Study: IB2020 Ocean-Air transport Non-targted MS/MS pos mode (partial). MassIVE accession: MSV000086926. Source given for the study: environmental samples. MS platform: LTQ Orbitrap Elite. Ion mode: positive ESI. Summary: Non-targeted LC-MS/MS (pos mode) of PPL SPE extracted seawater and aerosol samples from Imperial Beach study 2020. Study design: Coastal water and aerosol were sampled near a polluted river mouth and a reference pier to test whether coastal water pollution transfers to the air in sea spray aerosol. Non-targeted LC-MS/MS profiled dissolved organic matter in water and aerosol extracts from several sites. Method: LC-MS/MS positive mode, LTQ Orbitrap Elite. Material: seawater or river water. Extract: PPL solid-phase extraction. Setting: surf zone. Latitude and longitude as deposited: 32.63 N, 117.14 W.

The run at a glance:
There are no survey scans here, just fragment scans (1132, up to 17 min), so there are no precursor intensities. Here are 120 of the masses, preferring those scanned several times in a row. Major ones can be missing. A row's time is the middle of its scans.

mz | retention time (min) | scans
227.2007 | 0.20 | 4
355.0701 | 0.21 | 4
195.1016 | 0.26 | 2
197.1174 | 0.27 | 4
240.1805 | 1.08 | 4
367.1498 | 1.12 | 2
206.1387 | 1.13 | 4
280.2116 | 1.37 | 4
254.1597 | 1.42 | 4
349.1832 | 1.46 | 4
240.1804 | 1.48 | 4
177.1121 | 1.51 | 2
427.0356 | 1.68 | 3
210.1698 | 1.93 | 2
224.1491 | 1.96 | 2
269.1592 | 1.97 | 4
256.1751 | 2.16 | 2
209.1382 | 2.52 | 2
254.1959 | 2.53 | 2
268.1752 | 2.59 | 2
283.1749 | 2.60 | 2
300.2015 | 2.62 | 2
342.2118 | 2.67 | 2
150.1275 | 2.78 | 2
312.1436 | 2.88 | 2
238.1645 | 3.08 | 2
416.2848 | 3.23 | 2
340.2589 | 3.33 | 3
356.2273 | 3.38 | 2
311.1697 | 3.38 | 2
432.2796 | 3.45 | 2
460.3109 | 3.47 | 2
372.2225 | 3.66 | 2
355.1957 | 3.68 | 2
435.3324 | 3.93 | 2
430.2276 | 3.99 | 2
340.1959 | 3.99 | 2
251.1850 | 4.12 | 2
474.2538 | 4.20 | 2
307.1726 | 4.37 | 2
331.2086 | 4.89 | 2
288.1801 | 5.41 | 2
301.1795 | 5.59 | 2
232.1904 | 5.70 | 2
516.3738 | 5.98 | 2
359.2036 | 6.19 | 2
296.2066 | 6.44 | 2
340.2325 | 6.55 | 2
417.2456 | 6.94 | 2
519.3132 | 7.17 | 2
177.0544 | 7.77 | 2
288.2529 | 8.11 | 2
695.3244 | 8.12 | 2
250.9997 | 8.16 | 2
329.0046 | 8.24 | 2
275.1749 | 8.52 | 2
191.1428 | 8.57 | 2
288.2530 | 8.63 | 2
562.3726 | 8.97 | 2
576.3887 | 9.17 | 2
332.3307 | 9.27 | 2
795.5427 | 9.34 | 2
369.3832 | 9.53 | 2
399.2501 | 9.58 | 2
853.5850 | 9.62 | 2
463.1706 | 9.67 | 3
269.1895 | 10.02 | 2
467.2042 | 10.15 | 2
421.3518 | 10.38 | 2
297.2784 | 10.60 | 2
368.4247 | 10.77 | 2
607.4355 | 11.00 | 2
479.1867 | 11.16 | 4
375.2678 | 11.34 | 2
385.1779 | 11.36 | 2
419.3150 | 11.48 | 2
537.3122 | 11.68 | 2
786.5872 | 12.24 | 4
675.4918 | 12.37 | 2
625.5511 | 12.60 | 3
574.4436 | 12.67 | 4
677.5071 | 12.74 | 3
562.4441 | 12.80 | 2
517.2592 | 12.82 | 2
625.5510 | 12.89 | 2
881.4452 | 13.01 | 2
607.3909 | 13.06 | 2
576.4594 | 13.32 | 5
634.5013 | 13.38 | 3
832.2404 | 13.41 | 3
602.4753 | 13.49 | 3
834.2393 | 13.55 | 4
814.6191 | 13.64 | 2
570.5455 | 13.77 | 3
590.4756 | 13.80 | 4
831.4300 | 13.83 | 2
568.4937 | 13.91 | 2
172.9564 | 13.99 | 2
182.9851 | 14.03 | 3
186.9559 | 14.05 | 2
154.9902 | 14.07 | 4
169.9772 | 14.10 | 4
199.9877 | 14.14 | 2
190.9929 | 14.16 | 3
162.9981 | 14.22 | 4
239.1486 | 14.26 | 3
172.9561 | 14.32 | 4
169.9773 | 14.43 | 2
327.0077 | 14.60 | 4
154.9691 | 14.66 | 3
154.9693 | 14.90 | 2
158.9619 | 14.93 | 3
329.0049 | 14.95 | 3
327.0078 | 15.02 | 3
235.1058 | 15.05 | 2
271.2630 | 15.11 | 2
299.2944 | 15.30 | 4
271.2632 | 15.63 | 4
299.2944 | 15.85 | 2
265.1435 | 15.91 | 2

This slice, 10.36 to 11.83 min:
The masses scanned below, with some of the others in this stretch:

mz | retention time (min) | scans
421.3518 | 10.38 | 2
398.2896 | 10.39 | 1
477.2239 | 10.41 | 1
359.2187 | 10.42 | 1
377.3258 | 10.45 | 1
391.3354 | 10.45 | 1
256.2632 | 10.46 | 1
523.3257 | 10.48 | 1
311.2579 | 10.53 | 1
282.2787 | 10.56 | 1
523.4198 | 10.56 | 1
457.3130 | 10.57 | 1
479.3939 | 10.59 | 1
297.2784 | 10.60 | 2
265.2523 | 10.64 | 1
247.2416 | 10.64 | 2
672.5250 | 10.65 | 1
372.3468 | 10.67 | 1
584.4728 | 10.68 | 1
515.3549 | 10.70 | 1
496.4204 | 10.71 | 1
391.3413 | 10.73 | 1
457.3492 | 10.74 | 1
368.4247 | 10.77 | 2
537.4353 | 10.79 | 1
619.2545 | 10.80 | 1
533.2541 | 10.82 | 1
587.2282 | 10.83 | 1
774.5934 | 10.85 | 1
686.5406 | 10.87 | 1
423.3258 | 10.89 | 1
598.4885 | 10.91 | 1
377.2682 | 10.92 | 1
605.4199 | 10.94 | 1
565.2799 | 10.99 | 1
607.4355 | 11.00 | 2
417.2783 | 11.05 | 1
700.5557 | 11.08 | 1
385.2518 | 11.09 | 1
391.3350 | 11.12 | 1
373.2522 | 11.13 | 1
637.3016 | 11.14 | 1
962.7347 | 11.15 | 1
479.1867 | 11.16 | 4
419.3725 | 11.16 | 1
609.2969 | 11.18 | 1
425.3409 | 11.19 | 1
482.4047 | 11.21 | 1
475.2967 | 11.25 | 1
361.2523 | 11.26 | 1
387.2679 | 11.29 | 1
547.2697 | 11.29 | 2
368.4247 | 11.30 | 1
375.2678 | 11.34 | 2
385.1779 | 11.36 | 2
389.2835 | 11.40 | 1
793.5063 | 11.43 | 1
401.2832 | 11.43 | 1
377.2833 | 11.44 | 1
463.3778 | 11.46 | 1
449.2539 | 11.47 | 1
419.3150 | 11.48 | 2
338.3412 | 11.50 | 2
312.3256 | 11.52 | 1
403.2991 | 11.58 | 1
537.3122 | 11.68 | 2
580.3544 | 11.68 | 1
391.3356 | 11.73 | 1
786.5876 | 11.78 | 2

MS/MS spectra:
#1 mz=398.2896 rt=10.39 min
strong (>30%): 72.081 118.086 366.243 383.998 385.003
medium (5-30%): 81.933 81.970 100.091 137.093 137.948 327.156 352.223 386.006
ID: Composition C22H40NO5+; not identified further. A better scan would help confirm this.

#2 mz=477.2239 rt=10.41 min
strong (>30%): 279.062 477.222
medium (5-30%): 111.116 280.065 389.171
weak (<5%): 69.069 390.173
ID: [M+Na]+ of C27H34O6; a weak lead is CC(C)C(=O)OCC(C)(C)C(OC(=O)c1ccccc1C(=O)OCc1ccccc1)C(C)C or something close to it. (p = 0.56).
Peak assignments:
- 477.222 = C27H34NaO6+ precursor
- 389.171 = C23H26NaO4+
- 279.062 = C15H12NaO4+
- 111.116 = C8H15+
- 69.069 = C5H9+

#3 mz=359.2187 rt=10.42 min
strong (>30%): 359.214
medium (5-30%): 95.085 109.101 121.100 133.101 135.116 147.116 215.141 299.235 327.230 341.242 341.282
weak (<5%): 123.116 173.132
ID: Low-mass fragments fit 173.132 C13H17+, 147.116 C11H15+, 135.116 C10H15+, 133.101 C10H13+, 123.116 C9H15+, 121.100 C9H13+, 109.101 C8H13+, 95.085 C7H11+. No formula scored well. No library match.

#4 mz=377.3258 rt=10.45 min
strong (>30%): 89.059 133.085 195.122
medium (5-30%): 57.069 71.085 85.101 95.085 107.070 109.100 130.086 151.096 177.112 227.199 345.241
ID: [M+H]+ of C21H44O5; a weak lead is 2-[2-[2-(2-tridecoxyethoxy)ethoxy]ethoxy]ethanol, CCCCCCCCCCCCCOCCOCCOCCOCCO or something close to it. (p = 0.56). Class: Organooxygen compounds.
Peak assignments:
- 195.122 = C8H19O5+
- 151.096 = C6H15O4+
- 109.100 = C8H13+
- 107.070 = C4H11O3+
- 95.085 = C7H11+
- 85.101 = C6H13+
- 71.085 = C5H11+
- 57.069 = C4H9+

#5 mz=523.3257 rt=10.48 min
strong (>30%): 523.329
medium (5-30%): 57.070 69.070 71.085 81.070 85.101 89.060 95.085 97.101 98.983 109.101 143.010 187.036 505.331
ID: Low-mass fragments fit 109.101 C8H13+, 97.101 C7H13+, 95.085 C7H11+, 89.060 C4H9O2+, 85.101 C6H13+, 71.085 C5H11+, 69.070 C5H9+. Commonly read as 89.060 (polyethylene glycol unit), though other structures fit. No formula scored well. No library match.

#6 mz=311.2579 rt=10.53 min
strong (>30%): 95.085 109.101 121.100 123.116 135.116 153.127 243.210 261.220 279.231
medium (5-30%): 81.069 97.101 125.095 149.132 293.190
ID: Tentatively the lipid FA 18:2;O methyl ester (C19H34O3, [M+H]+). (p = 0.66).
Peak assignments:
- 279.231 = C18H31O2+
- 261.220 = C18H29O+
- 243.210 = C18H27+
- 153.127 = C10H17O+
- 149.132 = C11H17+
- 135.116 = C10H15+
- 125.095 = C8H13O+
- 123.116 = C9H15+
- 121.100 = C9H13+
- 109.101 = C8H13+
- 97.101 = C7H13+
- 95.085 = C7H11+
- 81.069 = C6H9+

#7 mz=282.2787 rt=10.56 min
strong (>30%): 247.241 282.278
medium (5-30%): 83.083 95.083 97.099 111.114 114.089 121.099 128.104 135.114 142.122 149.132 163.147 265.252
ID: Composition C18H36NO+; not identified further. A better scan would help confirm this.

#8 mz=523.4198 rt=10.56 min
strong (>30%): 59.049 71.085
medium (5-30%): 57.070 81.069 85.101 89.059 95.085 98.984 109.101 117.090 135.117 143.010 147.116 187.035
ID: C28H59O8+; most likely C28H58O8 as [M+H]+. No structure assigned. (p = 0.91). Class: Organooxygen compounds. A better scan would help confirm this.
Candidates for C28H58O8 [M+H]+, with the chance of each:
- CCCCCCCCCCCCCCOCCOCCOCCOCCOCCOCCOCCO, p=0.43
- none of these, p=0.57
Peak assignments:
- 147.116 = C11H15+
- 135.117 = C10H15+
- 117.090 = C6H13O2+
- 109.101 = C8H13+
- 95.085 = C7H11+
- 85.101 = C6H13+
- 81.069 = C6H9+
- 71.085 = C5H11+
- 59.049 = C3H7O+
- 57.070 = C4H9+

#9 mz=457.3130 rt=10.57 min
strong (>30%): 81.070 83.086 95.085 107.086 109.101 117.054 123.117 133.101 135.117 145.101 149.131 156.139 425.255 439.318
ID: Composition C23H46NaO7+; not identified further. Another ion of the same compound would help confirm this. (p = 0.92).
Peak assignments:
- 149.131 = C11H17+
- 145.101 = C11H13+
- 135.117 = C10H15+
- 133.101 = C10H13+
- 123.117 = C9H15+
- 117.054 = C5H9O3+
- 109.101 = C8H13+
- 107.086 = C8H11+
- 95.085 = C7H11+
- 83.086 = C6H11+
- 81.070 = C6H9+

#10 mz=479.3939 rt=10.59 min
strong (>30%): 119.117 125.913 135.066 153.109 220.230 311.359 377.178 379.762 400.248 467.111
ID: Best ion formula, uncertain: C26H55O7+. A better scan would help confirm this.

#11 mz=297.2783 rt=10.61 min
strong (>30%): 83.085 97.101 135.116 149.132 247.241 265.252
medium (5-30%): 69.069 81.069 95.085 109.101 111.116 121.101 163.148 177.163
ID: C19H37O2+; most likely C19H36O2 as [M+H]+. No structure assigned. (p = 0.84). Class: Fatty Acyls.
Peak assignments:
- 265.252 = C18H33O+
- 247.241 = C18H31+
- 163.148 = C12H19+
- 149.132 = C11H17+
- 135.116 = C10H15+
- 121.101 = C9H13+
- 111.116 = C8H15+
- 109.101 = C8H13+
- 97.101 = C7H13+
- 95.085 = C7H11+
- 83.085 = C6H11+
- 81.069 = C6H9+
- 69.069 = C5H9+

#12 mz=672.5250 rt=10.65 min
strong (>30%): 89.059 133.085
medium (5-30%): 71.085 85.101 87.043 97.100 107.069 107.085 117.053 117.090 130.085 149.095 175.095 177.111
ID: [M+NH4]+ of C34H70O11; a weak lead is CCCCCCCCCCCCCCOCCOCCOCCOCCOCCOCCOCCOCCOCCOCCO or something close to it. (p = 0.52). Class: Organooxygen compounds.
Candidates for C34H70O11 [M+NH4]+, with the chance of each:
- CCCCCCCCCCCCCCOCCOCCOCCOCCOCCOCCOCCOCCOCCOCCO, p=0.42
- none of these, p=0.58
Peak assignments:
- 177.111 = C8H17O4+
- 175.095 = C8H15O4+
- 149.095 = C10H13O+
- 133.085 = C6H13O3+
- 117.090 = C6H13O2+
- 117.053 = C5H9O3+
- 107.085 = C8H11+
- 107.069 = C4H11O3+
- 97.100 = C7H13+
- 89.059 = C4H9O2+
- 87.043 = C4H7O2+
- 85.101 = C6H13+
- 71.085 = C5H11+

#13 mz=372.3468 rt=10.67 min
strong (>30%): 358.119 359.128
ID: Composition C22H46NO3+; not identified further. A better scan would help confirm this.

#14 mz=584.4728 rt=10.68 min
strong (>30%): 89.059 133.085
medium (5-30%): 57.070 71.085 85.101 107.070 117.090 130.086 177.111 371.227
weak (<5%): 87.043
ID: [M+NH4]+ of C30H62O9; a weak lead is CCCCCCCCCCCCCCOCCOCCOCCOCCOCCOCCOCCOCCO or something close to it. (p = 0.57). Class: Organooxygen compounds.
Peak assignments:
- 177.111 = C8H17O4+
- 133.085 = C6H13O3+
- 117.090 = C6H13O2+
- 107.070 = C4H11O3+
- 89.059 = C4H9O2+
- 87.043 = C4H7O2+
- 85.101 = C6H13+
- 71.085 = C5H11+
- 57.070 = C4H9+

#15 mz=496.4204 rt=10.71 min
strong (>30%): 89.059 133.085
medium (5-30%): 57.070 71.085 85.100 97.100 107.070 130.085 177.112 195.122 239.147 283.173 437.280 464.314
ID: C26H58NO7+; most likely C26H54O7 as [M+NH4]+. No structure assigned. (p = 0.87).
Peak assignments:
- 283.173 = C12H27O7+
- 195.122 = C8H19O5+
- 107.070 = C4H11O3+
- 97.100 = C7H13+
- 85.100 = C6H13+
- 71.085 = C5H11+
- 57.070 = C4H9+

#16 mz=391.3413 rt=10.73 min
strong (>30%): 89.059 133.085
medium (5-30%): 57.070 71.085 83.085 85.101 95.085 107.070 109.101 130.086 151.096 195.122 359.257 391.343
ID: [M+H]+ of C22H46O5; a weak lead is 2-[2-[2-(2-tetradecoxyethoxy)ethoxy]ethoxy]ethanol, CCCCCCCCCCCCCCOCCOCCOCCOCCO or something close to it. (p = 0.59).
Peak assignments:
- 391.343 = C22H47O5+ precursor
- 195.122 = C8H19O5+
- 151.096 = C6H15O4+
- 109.101 = C8H13+
- 107.070 = C4H11O3+
- 95.085 = C7H11+
- 85.101 = C6H13+
- 83.085 = C6H11+
- 71.085 = C5H11+
- 57.070 = C4H9+

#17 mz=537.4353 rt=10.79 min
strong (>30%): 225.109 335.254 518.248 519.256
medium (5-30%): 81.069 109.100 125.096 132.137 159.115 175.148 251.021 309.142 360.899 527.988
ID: Best ion formula, uncertain: C29H61O8+. A better scan would help confirm this.

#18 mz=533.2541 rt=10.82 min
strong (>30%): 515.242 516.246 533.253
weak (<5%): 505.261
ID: Best ion formula, uncertain: C33H33N4O3+. (p = 0.60).
Peak assignments:
- 533.253 = C33H33N4O3+ precursor
- 515.242 = C33H31N4O2+

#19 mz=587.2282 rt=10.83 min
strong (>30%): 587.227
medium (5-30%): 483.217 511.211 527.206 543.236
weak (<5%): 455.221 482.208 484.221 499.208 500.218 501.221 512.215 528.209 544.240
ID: Mass differences fit CO2 to 543.236, C2H4O2 to 527.206. No formula scored well. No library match.

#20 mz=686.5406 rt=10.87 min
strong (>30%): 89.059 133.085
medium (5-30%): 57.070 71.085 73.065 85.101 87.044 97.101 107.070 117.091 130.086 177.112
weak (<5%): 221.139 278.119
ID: [M+NH4]+ of C35H72O11; a weak lead is CCCCCCCCCCCCCCCOCCOCCOCCOCCOCCOCCOCCOCCOCCOCCO or something close to it. (p = 0.52). Class: Organooxygen compounds.
Candidates for C35H72O11 [M+NH4]+, with the chance of each:
- CCCCCCCCCCCCCCCOCCOCCOCCOCCOCCOCCOCCOCCOCCOCCO, p=0.40
- none of these, p=0.60
Peak assignments:
- 177.112 = C8H17O4+
- 133.085 = C6H13O3+
- 117.091 = C6H13O2+
- 107.070 = C4H11O3+
- 97.101 = C7H13+
- 89.059 = C4H9O2+
- 87.044 = C4H7O2+
- 85.101 = C6H13+
- 73.065 = C4H9O+
- 71.085 = C5H11+
- 57.070 = C4H9+

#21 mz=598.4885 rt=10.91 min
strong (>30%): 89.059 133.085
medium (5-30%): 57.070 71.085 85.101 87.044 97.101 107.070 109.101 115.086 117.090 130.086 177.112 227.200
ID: [M+NH4]+ of C31H64O9; a weak lead is CCCCCCCCCCCCCCCOCCOCCOCCOCCOCCOCCOCCOCCO or something close to it. (p = 0.59). Class: Organooxygen compounds.
Peak assignments:
- 227.200 = C14H27O2+
- 109.101 = C8H13+
- 107.070 = C4H11O3+
- 97.101 = C7H13+
- 87.044 = C4H7O2+
- 85.101 = C6H13+
- 71.085 = C5H11+
- 57.070 = C4H9+

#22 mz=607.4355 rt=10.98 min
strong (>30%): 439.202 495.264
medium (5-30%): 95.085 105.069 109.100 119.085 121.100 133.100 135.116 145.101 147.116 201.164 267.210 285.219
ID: Best ion formula, uncertain: C39H59O5+. A better scan would help confirm this. (p = 0.85).
Peak assignments:
- 267.210 = C20H27+
- 147.116 = C11H15+
- 145.101 = C11H13+
- 135.116 = C10H15+
- 133.100 = C10H13+
- 121.100 = C9H13+
- 119.085 = C9H11+
- 109.100 = C8H13+
- 105.069 = C8H9+
- 95.085 = C7H11+

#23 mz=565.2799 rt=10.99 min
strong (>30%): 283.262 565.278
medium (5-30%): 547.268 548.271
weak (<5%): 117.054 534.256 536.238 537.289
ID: C34H37N4O4+; most likely C34H36N4O4 as [M+H]+. No structure assigned.

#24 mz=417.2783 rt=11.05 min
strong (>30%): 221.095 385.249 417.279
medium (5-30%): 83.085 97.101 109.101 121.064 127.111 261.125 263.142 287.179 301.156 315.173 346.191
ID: Low-mass fragments fit 127.111 C8H15O+, 121.064 C8H9O+, 109.101 C8H13+, 97.101 C7H13+, 83.085 C6H11+. Tentative formulas, best first: C21H41N2O4S+ 0.16. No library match.

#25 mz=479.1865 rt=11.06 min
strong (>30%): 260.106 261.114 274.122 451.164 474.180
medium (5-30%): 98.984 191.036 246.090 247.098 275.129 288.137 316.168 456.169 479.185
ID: No formula scored well. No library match.

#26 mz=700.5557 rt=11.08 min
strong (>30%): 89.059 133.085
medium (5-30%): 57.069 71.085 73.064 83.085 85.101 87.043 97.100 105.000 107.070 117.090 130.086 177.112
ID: [M+NH4]+ of C36H74O11; a weak lead is CCCCCCCCCCCCCCCCOCCOCCOCCOCCOCCOCCOCCOCCOCCOCCO or something close to it. (p = 0.52). Class: Organooxygen compounds.
Candidates for C36H74O11 [M+NH4]+, with the chance of each:
- CCCCCCCCCCCCCCCCOCCOCCOCCOCCOCCOCCOCCOCCOCCOCCO, p=0.40
- none of these, p=0.60
Peak assignments:
- 177.112 = C8H17O4+
- 133.085 = C6H13O3+
- 117.090 = C6H13O2+
- 107.070 = C4H11O3+
- 97.100 = C7H13+
- 89.059 = C4H9O2+
- 87.043 = C4H7O2+
- 85.101 = C6H13+
- 83.085 = C6H11+
- 73.064 = C4H9O+
- 71.085 = C5H11+
- 57.069 = C4H9+

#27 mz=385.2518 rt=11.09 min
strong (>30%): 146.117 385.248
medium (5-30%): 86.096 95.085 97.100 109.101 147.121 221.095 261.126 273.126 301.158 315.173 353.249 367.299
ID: Low-mass fragments fit 146.117 C7H16NO2+, 109.101 C8H13+, 97.100 C7H13+, 95.085 C7H11+, 86.096 C5H12N+. Commonly read as 86.096 (leucine or isoleucine immonium), though other structures fit. No formula scored well. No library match.

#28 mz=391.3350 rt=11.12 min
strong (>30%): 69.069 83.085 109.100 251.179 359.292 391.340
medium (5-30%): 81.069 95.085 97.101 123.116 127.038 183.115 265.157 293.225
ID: Low-mass fragments fit 127.038 C6H7O3+, 123.116 C9H15+, 109.100 C8H13+, 97.101 C7H13+, 95.085 C7H11+, 83.085 C6H11+, 81.069 C6H9+, 69.069 C5H9+. No formula scored well. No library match.

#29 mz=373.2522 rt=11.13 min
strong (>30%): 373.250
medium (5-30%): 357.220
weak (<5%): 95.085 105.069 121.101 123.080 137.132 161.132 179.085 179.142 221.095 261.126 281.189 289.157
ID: Composition C27H33O+; not identified further. A better scan would help confirm this. (p = 0.90).
Peak assignments:
- 373.250 = C27H33O+ precursor
- 357.220 = C26H29O+
- 289.157 = C21H21O+
- 281.189 = C20H25O+
- 261.126 = C19H17O+
- 221.095 = C16H13O+
- 179.142 = C12H19O+
- 179.085 = C14H11+
- 161.132 = C12H17+
- 137.132 = C10H17+
- 123.080 = C8H11O+
- 121.101 = C9H13+
- 105.069 = C8H9+
- 95.085 = C7H11+

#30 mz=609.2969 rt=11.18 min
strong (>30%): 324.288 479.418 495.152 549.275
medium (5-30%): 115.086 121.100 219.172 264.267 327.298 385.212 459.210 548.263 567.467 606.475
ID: Mass differences fit C2H4O2 to 549.275. Low-mass fragments fit 121.100 C9H13+, 115.086 C5H11N2O+. No formula scored well. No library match.

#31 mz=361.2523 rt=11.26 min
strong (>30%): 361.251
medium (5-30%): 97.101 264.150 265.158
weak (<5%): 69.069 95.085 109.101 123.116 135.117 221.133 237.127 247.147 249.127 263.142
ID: Tentative formulas, best first: C26H33O+ 0.88. Assuming C26H33O+: assigned ions: 265.158 C19H21O+, 263.142 C19H19O+, 249.127 C18H17O+, 247.147 C19H19+, 237.127 C17H17O+, 135.117 C10H15+, 123.116 C9H15+, 109.101 C8H13+, 97.101 C7H13+, 95.085 C7H11+, 69.069 C5H9+. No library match.

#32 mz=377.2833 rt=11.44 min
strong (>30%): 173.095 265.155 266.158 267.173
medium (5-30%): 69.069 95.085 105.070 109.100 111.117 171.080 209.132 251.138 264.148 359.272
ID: Low-mass fragments fit 111.117 C8H15+, 109.100 C8H13+, 105.070 C8H9+, 95.085 C7H11+, 69.069 C5H9+. No formula scored well. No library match.

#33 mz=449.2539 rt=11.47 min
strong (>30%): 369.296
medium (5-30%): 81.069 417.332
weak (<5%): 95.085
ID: Best ion formula, uncertain: C25H37O7+. The call may need more than this one scan. Some main peaks are unassigned, so the spectrum may be mixed.

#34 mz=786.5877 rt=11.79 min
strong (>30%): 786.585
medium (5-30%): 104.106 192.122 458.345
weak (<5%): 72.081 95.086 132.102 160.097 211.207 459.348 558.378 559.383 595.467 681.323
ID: Best ion formula, uncertain: C47H80NO8+.
Peak assignments:
- 786.585 = C47H80NO8+ precursor
- 558.378 = C33H52NO6+
- 458.345 = C25H48NO6+
- 192.122 = C8H18NO4+
- 104.106 = C5H14NO+
- 95.086 = C7H11+
- 72.081 = C4H10N+

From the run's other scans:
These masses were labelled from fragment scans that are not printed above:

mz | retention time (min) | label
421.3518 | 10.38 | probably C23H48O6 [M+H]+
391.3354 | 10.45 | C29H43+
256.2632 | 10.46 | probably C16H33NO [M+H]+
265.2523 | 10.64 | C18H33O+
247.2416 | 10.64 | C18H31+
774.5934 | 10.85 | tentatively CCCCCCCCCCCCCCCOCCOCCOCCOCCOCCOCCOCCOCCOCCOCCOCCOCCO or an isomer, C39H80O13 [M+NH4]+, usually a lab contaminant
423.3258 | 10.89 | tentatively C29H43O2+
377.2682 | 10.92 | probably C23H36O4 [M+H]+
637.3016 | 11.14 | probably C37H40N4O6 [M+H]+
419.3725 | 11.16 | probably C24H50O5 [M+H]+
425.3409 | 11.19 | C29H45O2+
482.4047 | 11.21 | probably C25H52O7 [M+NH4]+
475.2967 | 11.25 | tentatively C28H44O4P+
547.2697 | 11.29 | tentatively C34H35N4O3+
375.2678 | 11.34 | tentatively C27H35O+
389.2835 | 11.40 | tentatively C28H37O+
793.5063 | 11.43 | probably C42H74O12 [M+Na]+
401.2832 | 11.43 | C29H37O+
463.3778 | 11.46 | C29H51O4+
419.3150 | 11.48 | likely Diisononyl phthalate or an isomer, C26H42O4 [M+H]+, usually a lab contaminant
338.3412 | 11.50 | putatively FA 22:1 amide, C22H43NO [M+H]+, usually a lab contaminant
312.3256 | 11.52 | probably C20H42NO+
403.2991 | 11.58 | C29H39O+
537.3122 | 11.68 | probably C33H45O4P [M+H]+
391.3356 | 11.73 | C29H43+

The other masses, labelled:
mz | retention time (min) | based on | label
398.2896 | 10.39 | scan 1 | probably C22H40NO5+
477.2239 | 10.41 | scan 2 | tentatively CC(C)C(=O)OCC(C)(C)C(OC(=O)c1ccccc1C(=O)OCc1ccccc1)C(C)C or an isomer, C27H34O6 [M+Na]+, usually a lab contaminant
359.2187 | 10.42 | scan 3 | unlabelled
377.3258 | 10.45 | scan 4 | tentatively 2-[2-[2-(2-tridecoxyethoxy)ethoxy]ethoxy]ethanol or an isomer, C21H44O5 [M+H]+, usually a lab contaminant
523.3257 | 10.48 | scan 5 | unlabelled
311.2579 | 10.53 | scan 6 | tentatively FA 18:2;O methyl ester, C19H34O3 [M+H]+
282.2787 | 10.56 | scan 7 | probably C18H36NO+
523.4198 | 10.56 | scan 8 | probably C28H58O8 [M+H]+
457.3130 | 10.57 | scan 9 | probably C23H46NaO7+
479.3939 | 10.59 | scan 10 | tentatively C26H55O7+
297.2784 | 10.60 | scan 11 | probably C19H36O2 [M+H]+
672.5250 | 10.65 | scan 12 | tentatively CCCCCCCCCCCCCCOCCOCCOCCOCCOCCOCCOCCOCCOCCOCCO or an isomer, C34H70O11 [M+NH4]+, usually a lab contaminant
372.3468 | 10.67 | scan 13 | probably C22H46NO3+
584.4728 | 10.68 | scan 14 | tentatively CCCCCCCCCCCCCCOCCOCCOCCOCCOCCOCCOCCOCCO or an isomer, C30H62O9 [M+NH4]+, usually a lab contaminant
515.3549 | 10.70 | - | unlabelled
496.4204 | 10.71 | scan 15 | probably C26H54O7 [M+NH4]+
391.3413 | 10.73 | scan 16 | tentatively 2-[2-[2-(2-tetradecoxyethoxy)ethoxy]ethoxy]ethanol or an isomer, C22H46O5 [M+H]+, usually a lab contaminant
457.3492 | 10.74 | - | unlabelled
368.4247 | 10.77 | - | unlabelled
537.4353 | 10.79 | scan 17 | tentatively C29H61O8+
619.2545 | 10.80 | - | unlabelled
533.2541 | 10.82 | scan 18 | tentatively C33H33N4O3+
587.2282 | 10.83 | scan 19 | unlabelled
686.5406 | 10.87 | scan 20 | tentatively CCCCCCCCCCCCCCCOCCOCCOCCOCCOCCOCCOCCOCCOCCOCCO or an isomer, C35H72O11 [M+NH4]+, usually a lab contaminant
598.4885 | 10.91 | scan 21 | tentatively CCCCCCCCCCCCCCCOCCOCCOCCOCCOCCOCCOCCOCCO or an isomer, C31H64O9 [M+NH4]+, usually a lab contaminant
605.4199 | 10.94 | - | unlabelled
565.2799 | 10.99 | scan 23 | probably C34H36N4O4 [M+H]+
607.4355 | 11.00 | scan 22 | tentatively C39H59O5+
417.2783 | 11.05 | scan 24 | unlabelled
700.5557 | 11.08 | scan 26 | tentatively CCCCCCCCCCCCCCCCOCCOCCOCCOCCOCCOCCOCCOCCOCCOCCO or an isomer, C36H74O11 [M+NH4]+, usually a lab contaminant
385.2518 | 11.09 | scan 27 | unlabelled
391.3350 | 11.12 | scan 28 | unlabelled
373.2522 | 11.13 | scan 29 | probably C27H33O+
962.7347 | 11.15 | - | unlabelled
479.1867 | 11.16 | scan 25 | unlabelled
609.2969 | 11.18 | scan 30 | unlabelled
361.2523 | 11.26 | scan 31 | unlabelled
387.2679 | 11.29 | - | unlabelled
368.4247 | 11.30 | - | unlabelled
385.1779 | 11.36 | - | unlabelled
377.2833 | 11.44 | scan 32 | unlabelled
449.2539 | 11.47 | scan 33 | tentatively C25H37O7+ (the spectrum may be mixed)
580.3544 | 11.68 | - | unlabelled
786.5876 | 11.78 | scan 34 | tentatively C47H80NO8+